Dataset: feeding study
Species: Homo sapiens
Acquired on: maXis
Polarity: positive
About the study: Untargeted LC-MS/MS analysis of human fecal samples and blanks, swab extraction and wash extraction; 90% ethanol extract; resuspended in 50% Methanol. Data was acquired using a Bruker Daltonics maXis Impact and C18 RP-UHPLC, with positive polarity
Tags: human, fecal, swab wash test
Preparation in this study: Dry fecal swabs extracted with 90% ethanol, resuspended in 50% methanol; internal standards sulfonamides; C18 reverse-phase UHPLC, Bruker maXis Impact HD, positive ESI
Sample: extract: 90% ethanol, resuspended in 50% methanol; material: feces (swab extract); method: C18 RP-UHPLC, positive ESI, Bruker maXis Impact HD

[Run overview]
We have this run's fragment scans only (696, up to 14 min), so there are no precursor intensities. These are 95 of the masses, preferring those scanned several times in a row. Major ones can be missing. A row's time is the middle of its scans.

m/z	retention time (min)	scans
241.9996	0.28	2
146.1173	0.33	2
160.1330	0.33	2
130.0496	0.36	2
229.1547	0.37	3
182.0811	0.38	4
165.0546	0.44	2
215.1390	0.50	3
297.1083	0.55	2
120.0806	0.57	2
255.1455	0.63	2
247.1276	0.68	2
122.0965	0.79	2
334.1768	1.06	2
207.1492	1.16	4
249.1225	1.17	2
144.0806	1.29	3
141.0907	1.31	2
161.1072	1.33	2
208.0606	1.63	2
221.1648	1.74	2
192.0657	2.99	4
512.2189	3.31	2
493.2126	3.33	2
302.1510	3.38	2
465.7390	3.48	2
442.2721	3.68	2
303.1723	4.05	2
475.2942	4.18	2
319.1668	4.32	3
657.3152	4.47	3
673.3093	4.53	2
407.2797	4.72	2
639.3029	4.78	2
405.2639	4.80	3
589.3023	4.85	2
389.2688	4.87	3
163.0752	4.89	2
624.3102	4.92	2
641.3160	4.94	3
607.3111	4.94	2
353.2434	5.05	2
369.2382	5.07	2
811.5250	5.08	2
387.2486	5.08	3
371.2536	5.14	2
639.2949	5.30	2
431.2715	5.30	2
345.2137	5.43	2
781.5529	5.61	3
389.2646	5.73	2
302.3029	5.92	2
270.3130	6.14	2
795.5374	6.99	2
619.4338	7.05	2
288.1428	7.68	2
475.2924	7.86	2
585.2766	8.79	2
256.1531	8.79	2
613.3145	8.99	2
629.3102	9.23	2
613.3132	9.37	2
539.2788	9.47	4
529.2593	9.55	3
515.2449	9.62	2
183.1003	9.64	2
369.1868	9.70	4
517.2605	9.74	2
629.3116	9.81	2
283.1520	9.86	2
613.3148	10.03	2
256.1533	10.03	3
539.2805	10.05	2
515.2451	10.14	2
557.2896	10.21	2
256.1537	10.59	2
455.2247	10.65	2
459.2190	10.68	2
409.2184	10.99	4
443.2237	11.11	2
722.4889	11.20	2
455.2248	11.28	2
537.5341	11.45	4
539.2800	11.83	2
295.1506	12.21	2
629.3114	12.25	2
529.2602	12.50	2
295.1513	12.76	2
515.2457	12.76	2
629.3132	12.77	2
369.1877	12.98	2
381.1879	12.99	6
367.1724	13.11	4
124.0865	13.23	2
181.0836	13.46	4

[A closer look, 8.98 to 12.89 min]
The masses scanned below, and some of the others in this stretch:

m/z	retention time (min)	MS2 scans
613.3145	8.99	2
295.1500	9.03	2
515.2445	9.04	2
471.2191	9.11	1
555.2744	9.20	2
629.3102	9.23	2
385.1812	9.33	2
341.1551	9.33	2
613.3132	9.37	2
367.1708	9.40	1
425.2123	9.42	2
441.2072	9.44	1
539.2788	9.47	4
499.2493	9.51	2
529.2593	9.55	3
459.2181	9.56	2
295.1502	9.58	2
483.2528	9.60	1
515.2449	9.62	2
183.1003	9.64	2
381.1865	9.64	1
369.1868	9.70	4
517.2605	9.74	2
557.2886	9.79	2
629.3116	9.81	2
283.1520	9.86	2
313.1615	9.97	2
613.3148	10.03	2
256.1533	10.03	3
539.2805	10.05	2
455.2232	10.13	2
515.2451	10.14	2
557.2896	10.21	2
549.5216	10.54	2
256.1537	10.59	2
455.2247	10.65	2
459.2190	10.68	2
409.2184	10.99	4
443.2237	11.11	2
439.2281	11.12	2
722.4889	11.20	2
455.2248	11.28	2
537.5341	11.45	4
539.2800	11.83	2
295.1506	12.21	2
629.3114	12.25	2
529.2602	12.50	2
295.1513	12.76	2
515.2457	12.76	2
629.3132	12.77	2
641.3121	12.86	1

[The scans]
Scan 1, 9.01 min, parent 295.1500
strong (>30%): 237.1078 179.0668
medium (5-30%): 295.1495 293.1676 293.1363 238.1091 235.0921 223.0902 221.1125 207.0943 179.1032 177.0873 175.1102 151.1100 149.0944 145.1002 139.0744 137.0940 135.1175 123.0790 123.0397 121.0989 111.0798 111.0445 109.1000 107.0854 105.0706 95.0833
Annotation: Tentative composition C12H19N6O3+. The call may need more than this one scan.

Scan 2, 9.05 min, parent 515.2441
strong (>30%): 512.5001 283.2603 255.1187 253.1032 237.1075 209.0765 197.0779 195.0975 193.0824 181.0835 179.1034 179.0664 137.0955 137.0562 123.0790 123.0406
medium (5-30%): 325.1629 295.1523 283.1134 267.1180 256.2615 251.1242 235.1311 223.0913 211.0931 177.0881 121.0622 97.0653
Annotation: Tentative composition C21H35N6O9+. The call may need more than this one scan. (p = 0.60).
Annotated peaks:
- 283.2603 = C14H31N6+
- 237.1075 = C8H17N2O6+
- 197.0779 = C6H9N6O2+
- 195.0975 = C6H15N2O5+
- 181.0835 = C6H9N6O+
- 179.0664 = C5H11N2O5+
- 177.0881 = C7H9N6+
- 137.0955 = C9H13O+
- 97.0653 = C6H9O+

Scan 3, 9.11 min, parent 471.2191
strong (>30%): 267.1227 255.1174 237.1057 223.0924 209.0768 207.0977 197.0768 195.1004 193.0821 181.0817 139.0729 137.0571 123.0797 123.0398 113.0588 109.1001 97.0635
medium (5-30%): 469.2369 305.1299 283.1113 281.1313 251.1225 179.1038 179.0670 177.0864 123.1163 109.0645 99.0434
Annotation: Low-mass fragments fit 123.1163 C9H15+.

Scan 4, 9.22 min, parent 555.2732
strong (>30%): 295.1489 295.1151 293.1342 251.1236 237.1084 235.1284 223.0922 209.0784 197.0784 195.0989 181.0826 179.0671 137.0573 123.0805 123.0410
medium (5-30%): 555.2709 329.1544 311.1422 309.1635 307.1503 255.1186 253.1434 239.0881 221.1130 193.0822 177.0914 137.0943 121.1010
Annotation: Low-mass fragments fit 121.1010 C9H13+.

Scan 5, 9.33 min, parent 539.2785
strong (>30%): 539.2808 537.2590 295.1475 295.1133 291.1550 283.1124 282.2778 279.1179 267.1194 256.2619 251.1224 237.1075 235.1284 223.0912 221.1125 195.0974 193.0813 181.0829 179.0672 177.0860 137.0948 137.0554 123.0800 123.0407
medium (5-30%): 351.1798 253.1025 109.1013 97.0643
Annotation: Low-mass fragments fit 109.1013 C8H13+.

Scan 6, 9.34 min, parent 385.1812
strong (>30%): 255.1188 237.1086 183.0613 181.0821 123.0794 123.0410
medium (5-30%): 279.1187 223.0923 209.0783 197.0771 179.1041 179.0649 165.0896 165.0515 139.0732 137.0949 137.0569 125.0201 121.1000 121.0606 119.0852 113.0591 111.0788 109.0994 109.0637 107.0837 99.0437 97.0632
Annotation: Low-mass fragments fit 119.0852 C9H11+.

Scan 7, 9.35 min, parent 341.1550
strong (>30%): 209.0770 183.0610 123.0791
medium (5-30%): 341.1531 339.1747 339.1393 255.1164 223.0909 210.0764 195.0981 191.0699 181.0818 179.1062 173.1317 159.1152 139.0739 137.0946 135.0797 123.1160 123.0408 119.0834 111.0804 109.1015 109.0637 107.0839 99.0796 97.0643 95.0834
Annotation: Tentative composition C15H26NaO7+. This scan alone may not settle the call.

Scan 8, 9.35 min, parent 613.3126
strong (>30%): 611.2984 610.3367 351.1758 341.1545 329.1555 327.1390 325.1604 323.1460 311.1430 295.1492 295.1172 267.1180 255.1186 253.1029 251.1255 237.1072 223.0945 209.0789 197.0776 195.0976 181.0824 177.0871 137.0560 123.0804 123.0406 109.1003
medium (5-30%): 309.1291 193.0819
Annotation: Low-mass fragments fit 109.1003 C8H13+.

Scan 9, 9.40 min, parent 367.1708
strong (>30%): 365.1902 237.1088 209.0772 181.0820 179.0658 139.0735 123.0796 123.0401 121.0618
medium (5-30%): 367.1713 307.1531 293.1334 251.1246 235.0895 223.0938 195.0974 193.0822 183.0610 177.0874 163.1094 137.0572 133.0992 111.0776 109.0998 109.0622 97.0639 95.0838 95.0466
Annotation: Unknown.

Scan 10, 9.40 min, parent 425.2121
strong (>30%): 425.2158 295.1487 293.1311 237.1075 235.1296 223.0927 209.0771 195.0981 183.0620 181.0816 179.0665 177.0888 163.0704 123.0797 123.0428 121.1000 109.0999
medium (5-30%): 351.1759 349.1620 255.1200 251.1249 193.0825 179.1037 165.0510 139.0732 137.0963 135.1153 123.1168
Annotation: C20H34NaO8+; most likely C20H34O8 as [M+Na]+. No structure assigned. (p = 0.86).
Annotated peaks:
- 425.2158 = C20H34NaO8+ (precursor)
- 351.1759 = C17H28NaO6+
- 349.1620 = C17H26NaO6+
- 255.1200 = C11H20NaO5+
- 251.1249 = C12H20NaO4+
- 235.1296 = C12H20NaO3+
- 223.0927 = C10H16NaO4+
- 195.0981 = C9H16NaO3+
- 193.0825 = C9H14NaO3+
- 183.0620 = C7H12NaO4+
- 179.1037 = C9H16NaO2+
- 177.0888 = C9H14NaO2+
- 139.0732 = C6H12NaO2+
- 137.0963 = C9H13O+
- 123.1168 = C9H15+

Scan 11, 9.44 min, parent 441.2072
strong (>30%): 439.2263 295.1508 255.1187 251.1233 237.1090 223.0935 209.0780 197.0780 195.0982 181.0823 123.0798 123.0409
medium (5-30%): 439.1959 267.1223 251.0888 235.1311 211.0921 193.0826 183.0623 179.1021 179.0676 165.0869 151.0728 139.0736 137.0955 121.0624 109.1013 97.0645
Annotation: Tentative composition C20H34NaO9+. This scan alone may not settle the call. (p = 0.63).
Annotated peaks:
- 295.1508 = C14H24NaO5+
- 267.1223 = C14H19O5+
- 251.0888 = C11H16NaO5+
- 237.1090 = C11H18NaO4+
- 235.1311 = C12H20NaO3+
- 223.0935 = C10H16NaO4+
- 197.0780 = C8H14NaO4+
- 195.0982 = C9H16NaO3+
- 193.0826 = C9H14NaO3+
- 183.0623 = C7H12NaO4+
- 179.0676 = C8H12NaO3+
- 151.0728 = C7H12NaO2+
- 139.0736 = C6H12NaO2+
- 137.0955 = C9H13O+
- 121.0624 = C6H10NaO+
- 109.1013 = C8H13+
- 97.0645 = C6H9O+

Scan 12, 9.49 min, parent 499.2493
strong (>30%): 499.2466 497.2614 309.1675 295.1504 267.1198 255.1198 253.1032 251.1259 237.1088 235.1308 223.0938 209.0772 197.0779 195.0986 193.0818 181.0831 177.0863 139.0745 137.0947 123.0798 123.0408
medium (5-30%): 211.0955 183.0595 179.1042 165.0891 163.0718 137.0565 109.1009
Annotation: Low-mass fragments fit 109.1009 C8H13+.

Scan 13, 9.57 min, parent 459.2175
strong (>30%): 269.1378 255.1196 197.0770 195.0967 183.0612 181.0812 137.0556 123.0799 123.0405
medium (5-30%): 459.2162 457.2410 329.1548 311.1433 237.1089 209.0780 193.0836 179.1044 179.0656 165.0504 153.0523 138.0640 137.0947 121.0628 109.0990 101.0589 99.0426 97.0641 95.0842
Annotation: Reads as magnesium adduct ion (MgC16H38N3O8Cl+). (p = 0.57)

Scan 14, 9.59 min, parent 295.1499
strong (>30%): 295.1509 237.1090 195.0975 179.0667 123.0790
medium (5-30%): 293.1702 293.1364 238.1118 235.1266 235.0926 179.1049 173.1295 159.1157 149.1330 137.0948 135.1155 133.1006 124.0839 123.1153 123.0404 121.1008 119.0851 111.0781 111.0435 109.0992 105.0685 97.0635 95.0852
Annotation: Low-mass fragments fit 149.1330 C11H17+, 133.1006 C10H13+, 121.1008 C9H13+, 119.0851 C9H11+, 95.0852 C7H11+.

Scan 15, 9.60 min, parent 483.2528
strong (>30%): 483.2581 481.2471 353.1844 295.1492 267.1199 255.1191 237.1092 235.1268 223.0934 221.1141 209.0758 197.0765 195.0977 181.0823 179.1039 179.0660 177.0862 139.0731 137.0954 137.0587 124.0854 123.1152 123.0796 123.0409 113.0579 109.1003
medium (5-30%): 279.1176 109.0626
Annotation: Low-mass fragments fit 109.1003 C8H13+.

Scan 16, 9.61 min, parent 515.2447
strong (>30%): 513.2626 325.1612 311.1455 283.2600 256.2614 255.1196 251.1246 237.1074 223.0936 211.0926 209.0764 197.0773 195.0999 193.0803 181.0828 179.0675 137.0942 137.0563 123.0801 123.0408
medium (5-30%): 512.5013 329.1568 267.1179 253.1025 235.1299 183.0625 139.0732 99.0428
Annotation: Unassigned.

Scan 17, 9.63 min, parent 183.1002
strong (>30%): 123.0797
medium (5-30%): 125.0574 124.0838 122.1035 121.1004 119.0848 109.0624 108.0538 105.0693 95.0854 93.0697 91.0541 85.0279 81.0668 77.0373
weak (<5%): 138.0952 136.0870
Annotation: C10H15O3+; most likely C10H14O3 as [M+H]+. No structure assigned. (p = 0.73).
Annotated peaks:
- 121.1004 = C9H13+
- 119.0848 = C9H11+
- 105.0693 = C8H9+
- 95.0854 = C7H11+
- 93.0697 = C7H9+
- 91.0541 = C7H7+
- 85.0279 = C4H5O2+

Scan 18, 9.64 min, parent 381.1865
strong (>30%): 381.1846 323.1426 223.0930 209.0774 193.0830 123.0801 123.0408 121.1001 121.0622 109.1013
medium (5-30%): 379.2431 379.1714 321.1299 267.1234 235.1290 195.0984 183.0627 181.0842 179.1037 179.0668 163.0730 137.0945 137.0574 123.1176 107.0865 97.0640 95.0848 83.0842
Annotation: Mass differences fit C6H10O4 to 235.1290. Low-mass fragments fit 123.1176 C9H15+, 109.1013 C8H13+, 95.0848 C7H11+.

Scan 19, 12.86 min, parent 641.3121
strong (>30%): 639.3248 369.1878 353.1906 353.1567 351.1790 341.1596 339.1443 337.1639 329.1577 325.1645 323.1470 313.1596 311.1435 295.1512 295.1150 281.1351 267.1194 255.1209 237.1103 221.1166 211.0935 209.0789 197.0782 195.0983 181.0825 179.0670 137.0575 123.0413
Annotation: Candidate ion formulas, none certain: C34H50NaO8S+, score 0.15.

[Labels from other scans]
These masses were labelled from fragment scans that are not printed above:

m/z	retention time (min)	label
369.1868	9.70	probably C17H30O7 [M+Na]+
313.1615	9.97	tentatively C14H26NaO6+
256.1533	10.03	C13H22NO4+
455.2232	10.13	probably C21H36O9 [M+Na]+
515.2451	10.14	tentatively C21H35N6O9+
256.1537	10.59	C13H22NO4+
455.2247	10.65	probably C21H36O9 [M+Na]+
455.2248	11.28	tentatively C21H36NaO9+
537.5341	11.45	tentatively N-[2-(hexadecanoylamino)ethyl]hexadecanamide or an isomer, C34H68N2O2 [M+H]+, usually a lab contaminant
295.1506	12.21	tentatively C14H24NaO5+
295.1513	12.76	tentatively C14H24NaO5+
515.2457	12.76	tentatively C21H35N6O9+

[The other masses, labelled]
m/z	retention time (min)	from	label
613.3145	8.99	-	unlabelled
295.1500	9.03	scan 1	tentatively C12H19N6O3+
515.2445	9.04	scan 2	tentatively C21H35N6O9+
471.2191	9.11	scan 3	unlabelled
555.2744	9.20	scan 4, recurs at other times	unlabelled (perhaps background, or a peak's tail)
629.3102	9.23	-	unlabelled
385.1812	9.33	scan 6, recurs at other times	unlabelled (perhaps background, or a peak's tail)
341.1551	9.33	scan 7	tentatively C15H26NaO7+
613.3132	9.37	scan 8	unlabelled
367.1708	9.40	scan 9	unlabelled
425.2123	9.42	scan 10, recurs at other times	probably C20H34O8 [M+Na]+ (perhaps background, or a peak's tail)
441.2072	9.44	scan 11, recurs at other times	tentatively C20H34NaO9+ (perhaps background, or a peak's tail)
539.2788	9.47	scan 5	unlabelled
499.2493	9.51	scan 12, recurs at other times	unlabelled (perhaps background, or a peak's tail)
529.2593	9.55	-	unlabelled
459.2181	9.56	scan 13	probably a magnesium adduct ion
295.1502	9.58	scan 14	unlabelled
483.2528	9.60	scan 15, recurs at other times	unlabelled (perhaps background, or a peak's tail)
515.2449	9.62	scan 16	unlabelled
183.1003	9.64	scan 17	probably C10H14O3 [M+H]+
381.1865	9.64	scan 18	unlabelled
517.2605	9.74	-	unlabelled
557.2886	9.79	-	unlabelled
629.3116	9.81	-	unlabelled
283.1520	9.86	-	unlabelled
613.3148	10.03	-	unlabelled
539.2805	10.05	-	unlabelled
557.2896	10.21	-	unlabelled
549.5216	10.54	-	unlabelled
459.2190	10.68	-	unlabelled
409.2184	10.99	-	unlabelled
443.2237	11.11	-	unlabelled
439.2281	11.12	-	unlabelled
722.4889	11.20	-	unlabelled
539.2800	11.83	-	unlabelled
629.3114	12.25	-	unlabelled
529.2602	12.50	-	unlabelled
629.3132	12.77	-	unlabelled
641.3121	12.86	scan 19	unlabelled